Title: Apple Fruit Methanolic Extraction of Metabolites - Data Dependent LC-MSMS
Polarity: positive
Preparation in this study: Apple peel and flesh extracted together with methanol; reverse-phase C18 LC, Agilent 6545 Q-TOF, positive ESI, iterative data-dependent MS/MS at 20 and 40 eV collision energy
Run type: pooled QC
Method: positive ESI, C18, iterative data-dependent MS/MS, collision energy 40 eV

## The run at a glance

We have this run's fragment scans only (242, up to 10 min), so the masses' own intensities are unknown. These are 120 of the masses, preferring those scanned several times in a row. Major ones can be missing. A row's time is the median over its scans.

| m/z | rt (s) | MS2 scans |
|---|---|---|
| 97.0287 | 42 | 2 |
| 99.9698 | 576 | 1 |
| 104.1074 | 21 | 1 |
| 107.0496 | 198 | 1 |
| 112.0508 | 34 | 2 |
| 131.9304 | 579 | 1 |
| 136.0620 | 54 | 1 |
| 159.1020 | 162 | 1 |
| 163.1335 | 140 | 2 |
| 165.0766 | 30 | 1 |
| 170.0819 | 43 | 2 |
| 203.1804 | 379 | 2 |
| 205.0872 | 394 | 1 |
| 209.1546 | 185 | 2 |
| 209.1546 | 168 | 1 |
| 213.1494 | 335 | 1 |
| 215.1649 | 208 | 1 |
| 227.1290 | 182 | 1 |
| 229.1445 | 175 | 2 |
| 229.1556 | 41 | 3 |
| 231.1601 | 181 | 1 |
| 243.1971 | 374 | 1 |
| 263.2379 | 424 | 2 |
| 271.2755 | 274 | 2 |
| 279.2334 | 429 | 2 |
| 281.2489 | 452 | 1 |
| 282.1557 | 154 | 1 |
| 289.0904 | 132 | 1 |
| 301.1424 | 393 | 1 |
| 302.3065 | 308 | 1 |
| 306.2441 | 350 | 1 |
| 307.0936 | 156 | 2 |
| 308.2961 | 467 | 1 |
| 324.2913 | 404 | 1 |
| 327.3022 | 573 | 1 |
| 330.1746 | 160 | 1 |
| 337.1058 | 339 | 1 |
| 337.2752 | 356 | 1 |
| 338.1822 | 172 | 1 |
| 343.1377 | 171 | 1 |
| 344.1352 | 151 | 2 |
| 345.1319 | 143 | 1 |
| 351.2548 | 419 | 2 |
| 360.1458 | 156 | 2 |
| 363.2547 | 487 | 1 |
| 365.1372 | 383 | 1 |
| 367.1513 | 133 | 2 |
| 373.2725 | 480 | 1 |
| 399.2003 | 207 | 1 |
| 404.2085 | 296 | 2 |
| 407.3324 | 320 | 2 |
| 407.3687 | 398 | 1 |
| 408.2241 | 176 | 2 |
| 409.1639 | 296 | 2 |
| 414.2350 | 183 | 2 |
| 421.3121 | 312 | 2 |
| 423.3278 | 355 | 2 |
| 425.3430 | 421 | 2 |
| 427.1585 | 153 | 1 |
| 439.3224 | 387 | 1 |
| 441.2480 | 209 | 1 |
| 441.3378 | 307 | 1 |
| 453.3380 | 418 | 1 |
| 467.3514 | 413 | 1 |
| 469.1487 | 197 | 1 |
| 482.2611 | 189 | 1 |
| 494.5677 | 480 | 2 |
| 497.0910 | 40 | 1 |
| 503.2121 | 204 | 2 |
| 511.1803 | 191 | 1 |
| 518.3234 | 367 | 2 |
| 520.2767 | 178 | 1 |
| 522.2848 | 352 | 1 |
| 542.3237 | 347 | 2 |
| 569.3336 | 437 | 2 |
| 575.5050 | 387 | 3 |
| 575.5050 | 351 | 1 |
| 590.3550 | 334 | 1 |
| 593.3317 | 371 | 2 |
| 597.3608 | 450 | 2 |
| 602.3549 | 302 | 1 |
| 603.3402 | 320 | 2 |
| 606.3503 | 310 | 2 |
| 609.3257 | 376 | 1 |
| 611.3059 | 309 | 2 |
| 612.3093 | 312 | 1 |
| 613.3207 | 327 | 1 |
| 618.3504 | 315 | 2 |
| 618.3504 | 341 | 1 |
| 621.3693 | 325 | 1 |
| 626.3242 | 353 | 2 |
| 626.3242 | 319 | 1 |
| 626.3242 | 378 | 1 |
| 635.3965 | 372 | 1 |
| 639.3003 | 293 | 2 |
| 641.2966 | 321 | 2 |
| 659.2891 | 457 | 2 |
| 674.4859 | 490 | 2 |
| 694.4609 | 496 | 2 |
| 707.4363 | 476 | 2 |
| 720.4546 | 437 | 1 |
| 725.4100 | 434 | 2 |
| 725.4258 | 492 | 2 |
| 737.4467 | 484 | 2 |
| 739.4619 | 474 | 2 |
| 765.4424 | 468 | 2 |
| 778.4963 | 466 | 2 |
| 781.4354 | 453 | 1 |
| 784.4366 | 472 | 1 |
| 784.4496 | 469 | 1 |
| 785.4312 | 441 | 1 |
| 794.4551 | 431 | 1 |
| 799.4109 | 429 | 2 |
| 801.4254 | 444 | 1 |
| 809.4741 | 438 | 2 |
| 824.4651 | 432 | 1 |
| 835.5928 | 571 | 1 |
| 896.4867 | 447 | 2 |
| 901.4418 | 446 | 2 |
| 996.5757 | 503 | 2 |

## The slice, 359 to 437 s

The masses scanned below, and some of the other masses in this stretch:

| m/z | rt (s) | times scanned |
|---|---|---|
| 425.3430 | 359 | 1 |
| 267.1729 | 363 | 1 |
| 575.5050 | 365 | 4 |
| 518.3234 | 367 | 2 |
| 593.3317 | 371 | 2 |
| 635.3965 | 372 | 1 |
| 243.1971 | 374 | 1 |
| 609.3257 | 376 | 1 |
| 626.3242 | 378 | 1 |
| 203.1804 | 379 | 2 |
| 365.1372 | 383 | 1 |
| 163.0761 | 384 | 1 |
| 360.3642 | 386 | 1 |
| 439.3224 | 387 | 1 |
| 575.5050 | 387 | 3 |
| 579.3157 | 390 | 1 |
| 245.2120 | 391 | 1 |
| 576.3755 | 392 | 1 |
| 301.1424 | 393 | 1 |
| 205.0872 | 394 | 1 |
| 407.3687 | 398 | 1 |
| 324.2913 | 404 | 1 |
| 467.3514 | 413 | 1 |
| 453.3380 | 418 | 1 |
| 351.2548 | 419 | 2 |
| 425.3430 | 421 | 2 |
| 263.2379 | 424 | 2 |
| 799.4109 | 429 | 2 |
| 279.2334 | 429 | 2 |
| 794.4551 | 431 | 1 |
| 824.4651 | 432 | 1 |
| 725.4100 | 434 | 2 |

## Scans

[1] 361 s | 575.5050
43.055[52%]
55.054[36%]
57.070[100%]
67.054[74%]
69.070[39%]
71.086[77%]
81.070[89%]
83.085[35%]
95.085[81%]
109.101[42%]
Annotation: Likely formula C37H68O5 ([M+H-H2O]+, ion C37H67O4+). Confidence 0.91. Class: Glycerolipids.
Peaks: 109.101 C8H13+ | 95.085 C7H11+ | 83.085 C6H11+ | 81.070 C6H9+ | 71.086 C5H11+ | 69.070 C5H9+ | 67.054 C5H7+ | 57.070 C4H9+ | 55.054 C4H7+ | 43.055 C3H7+

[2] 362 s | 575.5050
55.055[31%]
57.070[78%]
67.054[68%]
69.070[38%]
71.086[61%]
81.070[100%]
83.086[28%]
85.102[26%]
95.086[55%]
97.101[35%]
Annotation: Likely formula C37H68O5 ([M+H-H2O]+, ion C37H67O4+). Confidence 0.92. Class: Glycerolipids.
Peaks: 97.101 C7H13+ | 95.086 C7H11+ | 85.102 C6H13+ | 83.086 C6H11+ | 81.070 C6H9+ | 71.086 C5H11+ | 69.070 C5H9+ | 67.054 C5H7+ | 57.070 C4H9+ | 55.055 C4H7+

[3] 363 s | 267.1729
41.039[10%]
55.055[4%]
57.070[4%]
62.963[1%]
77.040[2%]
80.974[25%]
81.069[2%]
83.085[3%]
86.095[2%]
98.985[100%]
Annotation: Likely formula C12H27O4P ([M+H]+, ion C12H28O4P+). Confidence 0.97. Class: Organic phosphoric acids and derivatives.
Structure candidates for C12H27O4P [M+H]+, most likely first: Tributyl phosphate, CCCCOP(=O)(OCCCC)OCCCC (0.50) | Triisobutyl phosphate, CC(C)COP(=O)(OCC(C)C)OCC(C)C (0.06) | not listed (0.44)
Peaks: 98.985 H4O4P+ | 80.974 H2O3P+ | 41.039 C3H5+

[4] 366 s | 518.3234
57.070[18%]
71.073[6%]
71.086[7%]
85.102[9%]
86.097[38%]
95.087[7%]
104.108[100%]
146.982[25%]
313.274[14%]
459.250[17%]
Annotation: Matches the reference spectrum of LPC 16:0: C24H50NO7P, ion [M+Na]+.
Peaks: 459.250 C21H41NaO7P+ loss of C3H9N | 313.274 C19H37O3+ | 146.982 C2H5NaO4P+ | 104.108 C5H14NO+ | 86.097 C5H12N+ | 85.102 C6H13+ | 71.086 C5H11+ | 57.070 C4H9+

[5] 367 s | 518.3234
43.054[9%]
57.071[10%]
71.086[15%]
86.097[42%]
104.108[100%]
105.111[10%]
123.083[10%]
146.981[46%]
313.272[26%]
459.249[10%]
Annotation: Level 3: C24H50NO7P | [M+Na]+ | LPC 16:0 or isomer. Branching and the place of the chain on the backbone are not determined.
Peaks: 459.249 C21H41NaO7P+ loss of C3H9N | 104.108 C5H14NO+ | 86.097 C5H12N+ | 71.086 C5H11+ | 57.071 C4H9+

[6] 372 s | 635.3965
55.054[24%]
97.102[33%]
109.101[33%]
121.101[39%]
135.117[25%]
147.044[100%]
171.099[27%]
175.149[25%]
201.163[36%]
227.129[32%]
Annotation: Tentative composition C39H55O7+. Confidence 0.80.
Peaks: 227.129 C12H19O4+ | 175.149 C13H19+ | 147.044 C9H7O2+ | 135.117 C10H15+ | 121.101 C9H13+ | 109.101 C8H13+ | 97.102 C7H13+ | 55.054 C4H7+

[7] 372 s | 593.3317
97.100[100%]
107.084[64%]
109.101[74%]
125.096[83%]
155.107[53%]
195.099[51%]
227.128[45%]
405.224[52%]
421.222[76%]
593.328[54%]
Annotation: Tentative composition C30H50NaO10+. A better scan would help confirm this. Confidence 0.76.
Peaks: 593.328 C30H50NaO10+ precursor | 405.224 C21H34NaO6+ | 227.128 C12H19O4+ | 195.099 C9H16NaO3+ | 155.107 C9H15O2+ | 125.096 C8H13O+ | 109.101 C8H13+

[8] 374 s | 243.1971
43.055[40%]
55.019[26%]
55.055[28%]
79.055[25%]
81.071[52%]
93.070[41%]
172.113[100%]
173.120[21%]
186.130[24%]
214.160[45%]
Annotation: Tentative composition C14H27O3+. Much of the strong signal is not assigned to this ion.

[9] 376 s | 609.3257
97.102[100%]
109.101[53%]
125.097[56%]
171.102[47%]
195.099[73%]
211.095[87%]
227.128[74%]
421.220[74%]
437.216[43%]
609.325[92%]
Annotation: Low-mass fragments fit 125.097 C8H13O+, 109.101 C8H13+, 97.102 C7H13+. No confident formula. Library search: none.

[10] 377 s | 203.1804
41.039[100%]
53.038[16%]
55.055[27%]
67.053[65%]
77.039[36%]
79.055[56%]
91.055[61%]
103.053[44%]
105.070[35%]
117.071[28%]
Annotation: Composition C15H23+; not identified further. Confidence 0.92.
Peaks: 117.071 C9H9+ loss of C6H14 | 105.070 C8H9+ loss of C7H14 | 91.055 C7H7+ | 79.055 C6H7+ | 77.039 C6H5+ | 67.053 C5H7+ | 55.055 C4H7+ | 53.038 C4H5+ | 41.039 C3H5+

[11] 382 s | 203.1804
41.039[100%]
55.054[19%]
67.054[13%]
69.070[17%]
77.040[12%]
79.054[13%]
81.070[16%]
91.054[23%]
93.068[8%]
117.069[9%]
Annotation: Composition C15H23+; not identified further. Confidence 0.92.
Peaks: 117.069 C9H9+ loss of C6H14 | 91.054 C7H7+ | 81.070 C6H9+ | 79.054 C6H7+ | 69.070 C5H9+ | 67.054 C5H7+ | 55.054 C4H7+ | 41.039 C3H5+

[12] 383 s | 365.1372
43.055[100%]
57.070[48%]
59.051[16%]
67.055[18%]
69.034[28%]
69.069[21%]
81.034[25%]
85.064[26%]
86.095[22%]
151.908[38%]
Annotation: Low-mass fragments fit 69.069 C5H9+, 67.055 C5H7+, 57.070 C4H9+, 43.055 C3H7+. No confident formula. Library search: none.

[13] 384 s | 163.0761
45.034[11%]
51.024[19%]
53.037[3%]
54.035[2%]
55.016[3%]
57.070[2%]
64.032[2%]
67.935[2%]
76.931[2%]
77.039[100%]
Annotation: Tentatively Methylcinnamate, COC(=O)C=Cc1ccccc1 (C10H10O2, [M+H]+). Confidence 0.62.
Structure candidates for C10H10O2 [M+H]+, most likely first: Methylcinnamate, COC(=O)C=Cc1ccccc1 (0.62) | not listed (0.38)
Peaks: 77.039 C6H5+ loss of C4H6O2 | 45.034 C2H5O+

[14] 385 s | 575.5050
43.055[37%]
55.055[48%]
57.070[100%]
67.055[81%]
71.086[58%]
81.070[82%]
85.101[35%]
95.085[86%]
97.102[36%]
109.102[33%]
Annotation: Likely formula C37H68O5 ([M+H-H2O]+, ion C37H67O4+). Confidence 0.92. Class: Glycerolipids.
Peaks: 109.102 C8H13+ | 97.102 C7H13+ | 95.085 C7H11+ | 85.101 C6H13+ | 81.070 C6H9+ | 71.086 C5H11+ | 67.055 C5H7+ | 57.070 C4H9+ | 55.055 C4H7+ | 43.055 C3H7+

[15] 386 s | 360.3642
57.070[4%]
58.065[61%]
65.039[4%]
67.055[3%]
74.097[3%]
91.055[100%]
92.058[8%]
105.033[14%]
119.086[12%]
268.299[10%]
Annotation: Cetalkonium, CCCCCCCCCCCCCCCC[N+](C)(C)Cc1ccccc1 or a close isomer (C25H46N, [M]+). Confidence 0.92. Class: Benzene and substituted derivatives.
Peaks: 268.299 C18H38N+ loss of C7H8 | 119.086 C9H11+ | 91.055 C7H7+ | 58.065 C3H8N+ | 57.070 C4H9+

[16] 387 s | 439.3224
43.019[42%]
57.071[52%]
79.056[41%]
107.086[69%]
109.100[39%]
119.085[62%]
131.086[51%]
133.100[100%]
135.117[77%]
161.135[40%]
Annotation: Tentative composition C29H43O3+. Confidence 0.78.
Peaks: 135.117 C10H15+ | 131.086 C10H11+ | 119.085 C9H11+ | 109.100 C8H13+ | 107.086 C8H11+ | 43.019 C2H3O+

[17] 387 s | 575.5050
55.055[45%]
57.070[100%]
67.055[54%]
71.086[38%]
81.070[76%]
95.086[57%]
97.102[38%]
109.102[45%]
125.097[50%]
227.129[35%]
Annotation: Likely formula C37H68O5 ([M+H-H2O]+, ion C37H67O4+). Confidence 0.90. Class: Glycerolipids.
Peaks: 227.129 C12H19O4+ | 125.097 C8H13O+ | 109.102 C8H13+ | 97.102 C7H13+ | 95.086 C7H11+ | 81.070 C6H9+ | 71.086 C5H11+ | 67.055 C5H7+ | 57.070 C4H9+ | 55.055 C4H7+

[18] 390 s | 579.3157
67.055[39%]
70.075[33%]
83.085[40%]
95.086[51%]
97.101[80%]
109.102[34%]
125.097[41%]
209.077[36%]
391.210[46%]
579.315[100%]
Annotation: Low-mass fragments fit 125.097 C8H13O+, 109.102 C8H13+, 97.101 C7H13+, 95.086 C7H11+, 83.085 C6H11+, 67.055 C5H7+. Candidate ion formulas, none certain: C29H48NaO10+, score 0.09. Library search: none.

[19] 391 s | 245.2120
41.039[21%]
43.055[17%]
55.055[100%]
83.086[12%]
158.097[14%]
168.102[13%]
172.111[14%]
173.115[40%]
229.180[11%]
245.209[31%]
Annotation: Likely formula C14H28O3 ([M+H]+, ion C14H29O3+). Confidence 0.73.
Peaks: 245.209 C14H29O3+ precursor | 229.180 C13H25O3+ loss of CH4 | 83.086 C6H11+ | 55.055 C4H7+ | 43.055 C3H7+ | 41.039 C3H5+

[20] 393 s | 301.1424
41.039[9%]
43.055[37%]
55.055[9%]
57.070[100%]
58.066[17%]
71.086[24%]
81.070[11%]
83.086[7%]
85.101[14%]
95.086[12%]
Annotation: Tentative composition C16H22NaO4+. Confidence 0.54.
Peaks: 95.086 C7H11+ | 85.101 C6H13+ | 83.086 C6H11+ | 81.070 C6H9+ | 71.086 C5H11+ | 57.070 C4H9+ | 55.055 C4H7+ | 43.055 C3H7+ | 41.039 C3H5+

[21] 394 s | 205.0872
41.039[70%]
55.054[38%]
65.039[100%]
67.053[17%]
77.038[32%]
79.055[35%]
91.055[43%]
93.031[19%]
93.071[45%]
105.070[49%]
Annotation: Composition C12H13O3+; not identified further. Confidence 0.99.
Peaks: 105.070 C8H9+ | 93.071 C7H9+ | 91.055 C7H7+ | 79.055 C6H7+ | 77.038 C6H5+ | 65.039 C5H5+ | 55.054 C4H7+ | 41.039 C3H5+

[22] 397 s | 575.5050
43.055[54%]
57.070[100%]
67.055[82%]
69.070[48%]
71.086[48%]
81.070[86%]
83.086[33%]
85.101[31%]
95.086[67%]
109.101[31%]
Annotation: Likely formula C37H68O5 ([M+H-H2O]+, ion C37H67O4+). Confidence 0.91. Class: Glycerolipids.
Peaks: 109.101 C8H13+ | 95.086 C7H11+ | 85.101 C6H13+ | 83.086 C6H11+ | 81.070 C6H9+ | 71.086 C5H11+ | 69.070 C5H9+ | 67.055 C5H7+ | 57.070 C4H9+ | 43.055 C3H7+

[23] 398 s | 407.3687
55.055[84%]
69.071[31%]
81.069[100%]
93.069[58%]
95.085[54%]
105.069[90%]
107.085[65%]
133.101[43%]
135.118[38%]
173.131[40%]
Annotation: Composition C30H47+; not identified further. Confidence 0.91.
Peaks: 135.118 C10H15+ | 133.101 C10H13+ | 105.069 C8H9+ | 95.085 C7H11+ | 93.069 C7H9+ | 81.069 C6H9+ | 69.071 C5H9+ | 55.055 C4H7+

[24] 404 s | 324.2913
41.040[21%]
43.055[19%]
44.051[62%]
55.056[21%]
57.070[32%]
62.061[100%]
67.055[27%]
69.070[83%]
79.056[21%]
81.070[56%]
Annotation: NAE 18:2, C20H37NO2, [M+H]+; N-acylethanolamine by its class-specific fragments.
Peaks: 81.070 C6H9+ | 69.070 C5H9+ | 67.055 C5H7+ | 62.061 C2H8NO+ | 57.070 C4H9+ | 43.055 C3H7+

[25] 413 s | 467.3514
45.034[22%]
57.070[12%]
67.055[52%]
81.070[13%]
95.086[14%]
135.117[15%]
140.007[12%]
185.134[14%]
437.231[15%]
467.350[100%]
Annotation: Low-mass fragments fit 135.117 C10H15+, 95.086 C7H11+, 81.070 C6H9+, 67.055 C5H7+, 57.070 C4H9+, 45.034 C2H5O+. No confident formula. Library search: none.

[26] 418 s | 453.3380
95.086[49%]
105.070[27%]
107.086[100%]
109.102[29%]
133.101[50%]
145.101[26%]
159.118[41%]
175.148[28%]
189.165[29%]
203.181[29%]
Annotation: Composition C30H45O3+; not identified further. Confidence 0.99.
Peaks: 203.181 C15H23+ | 189.165 C14H21+ | 175.148 C13H19+ | 159.118 C12H15+ | 145.101 C11H13+ | 133.101 C10H13+ | 109.102 C8H13+ | 107.086 C8H11+ | 105.070 C8H9+ | 95.086 C7H11+

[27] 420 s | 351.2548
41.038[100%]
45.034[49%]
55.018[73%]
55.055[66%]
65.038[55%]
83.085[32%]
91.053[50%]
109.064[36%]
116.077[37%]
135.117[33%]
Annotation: Composition C21H35O4+; not identified further. Confidence 0.97.
Peaks: 135.117 C10H15+ | 83.085 C6H11+ | 65.038 C5H5+ | 55.055 C4H7+ | 55.018 C3H3O+ | 45.034 C2H5O+ | 41.038 C3H5+

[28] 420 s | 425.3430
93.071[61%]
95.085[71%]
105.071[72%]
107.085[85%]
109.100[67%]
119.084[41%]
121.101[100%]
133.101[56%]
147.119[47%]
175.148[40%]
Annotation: Composition C29H45O2+; not identified further. Confidence 1.00.
Peaks: 175.148 C13H19+ | 133.101 C10H13+ | 121.101 C9H13+ | 107.085 C8H11+ | 95.085 C7H11+ | 93.071 C7H9+

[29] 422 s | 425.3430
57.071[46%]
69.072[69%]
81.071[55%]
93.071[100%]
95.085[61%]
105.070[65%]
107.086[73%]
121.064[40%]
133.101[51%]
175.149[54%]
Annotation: Composition C29H45O2+; not identified further. Confidence 0.93.
Structure candidates, most likely first: Lexacalcitol, C=C1C(=CC=C2CCCC3(C)C2CCC3C(C)OCCCC(O)(CC)CC)CC(O)CC1O as [M+H-2H2O]+ (0.10) | C=C1C(=CC=C2CCCC3(C)C2CCC3C(C)C=CC2(C(C)C)CC2)CC(O)CC1O as [M+H]+ (0.07) | not listed (0.83)
Peaks: 175.149 C13H19+ | 133.101 C10H13+ | 121.064 C8H9O+ | 107.086 C8H11+ | 105.070 C8H9+ | 95.085 C7H11+ | 93.071 C7H9+ | 57.071 C4H9+

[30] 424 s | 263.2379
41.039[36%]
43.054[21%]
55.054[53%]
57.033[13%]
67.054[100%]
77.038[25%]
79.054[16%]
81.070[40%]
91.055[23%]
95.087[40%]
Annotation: Likely formula C18H30O ([M+H]+, ion C18H31O+). Confidence 0.77. Class: Fatty Acyls.
Peaks: 95.087 C7H11+ | 91.055 C7H7+ | 81.070 C6H9+ | 79.054 C6H7+ | 77.038 C6H5+ | 67.054 C5H7+ | 57.033 C3H5O+ | 55.054 C4H7+ | 43.054 C3H7+ | 41.039 C3H5+

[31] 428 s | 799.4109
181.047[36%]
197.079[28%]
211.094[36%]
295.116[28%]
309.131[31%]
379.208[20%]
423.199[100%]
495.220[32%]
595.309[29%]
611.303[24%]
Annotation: No confident formula. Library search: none.

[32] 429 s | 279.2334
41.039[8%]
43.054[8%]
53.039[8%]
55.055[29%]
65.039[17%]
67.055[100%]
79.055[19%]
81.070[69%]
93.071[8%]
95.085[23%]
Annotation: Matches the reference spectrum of FA 18:3: C18H30O2, ion [M+H]+. The chain is known only by its carbons and double bonds.
Peaks: 95.085 C7H11+ | 93.071 C7H9+ | 81.070 C6H9+ | 79.055 C6H7+ | 67.055 C5H7+ | 65.039 C5H5+ | 55.055 C4H7+

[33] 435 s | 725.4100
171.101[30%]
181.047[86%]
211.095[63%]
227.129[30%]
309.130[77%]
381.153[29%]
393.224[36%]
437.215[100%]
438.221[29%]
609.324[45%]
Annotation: No confident formula. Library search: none.

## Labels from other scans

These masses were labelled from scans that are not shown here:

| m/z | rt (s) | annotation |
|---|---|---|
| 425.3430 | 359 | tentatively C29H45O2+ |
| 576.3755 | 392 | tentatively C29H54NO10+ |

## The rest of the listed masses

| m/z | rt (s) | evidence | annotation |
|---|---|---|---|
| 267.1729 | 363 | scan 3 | probably C12H27O4P [M+H]+ |
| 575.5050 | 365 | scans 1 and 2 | probably C37H68O5 [M+H-H2O]+ |
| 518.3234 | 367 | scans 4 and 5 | putatively LPC 16:0, C24H50NO7P [M+Na]+ |
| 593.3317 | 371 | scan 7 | tentatively C30H50NaO10+ |
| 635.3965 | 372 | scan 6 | tentatively C39H55O7+ |
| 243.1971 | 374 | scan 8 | tentatively C14H27O3+ (the spectrum may be mixed) |
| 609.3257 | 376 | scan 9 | unlabelled |
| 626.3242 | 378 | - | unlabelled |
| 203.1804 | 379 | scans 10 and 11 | C15H23+ |
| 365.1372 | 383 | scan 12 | unlabelled |
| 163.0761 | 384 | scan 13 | tentatively Methylcinnamate, C10H10O2 [M+H]+ |
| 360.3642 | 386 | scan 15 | Cetalkonium or an isomer, C25H46N [M]+, usually a lab contaminant |
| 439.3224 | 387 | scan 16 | tentatively C29H43O3+ |
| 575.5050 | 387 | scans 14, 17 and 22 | probably C37H68O5 [M+H-H2O]+ |
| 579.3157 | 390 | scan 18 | unlabelled |
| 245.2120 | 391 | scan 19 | probably C14H28O3 [M+H]+ |
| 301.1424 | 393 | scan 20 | tentatively C16H22NaO4+ |
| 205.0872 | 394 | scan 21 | C12H13O3+ |
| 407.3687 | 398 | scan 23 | C30H47+ |
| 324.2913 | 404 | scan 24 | NAE 18:2, C20H37NO2 [M+H]+ |
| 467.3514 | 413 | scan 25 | unlabelled |
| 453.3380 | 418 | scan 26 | C30H45O3+ |
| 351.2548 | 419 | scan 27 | C21H35O4+ |
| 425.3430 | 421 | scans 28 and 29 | C29H45O2+ |
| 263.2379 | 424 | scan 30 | probably C18H30O [M+H]+ |
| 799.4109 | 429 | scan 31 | unlabelled |
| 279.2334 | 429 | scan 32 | putatively FA 18:3, C18H30O2 [M+H]+ |
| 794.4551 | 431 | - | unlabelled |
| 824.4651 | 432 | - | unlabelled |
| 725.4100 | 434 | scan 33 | unlabelled |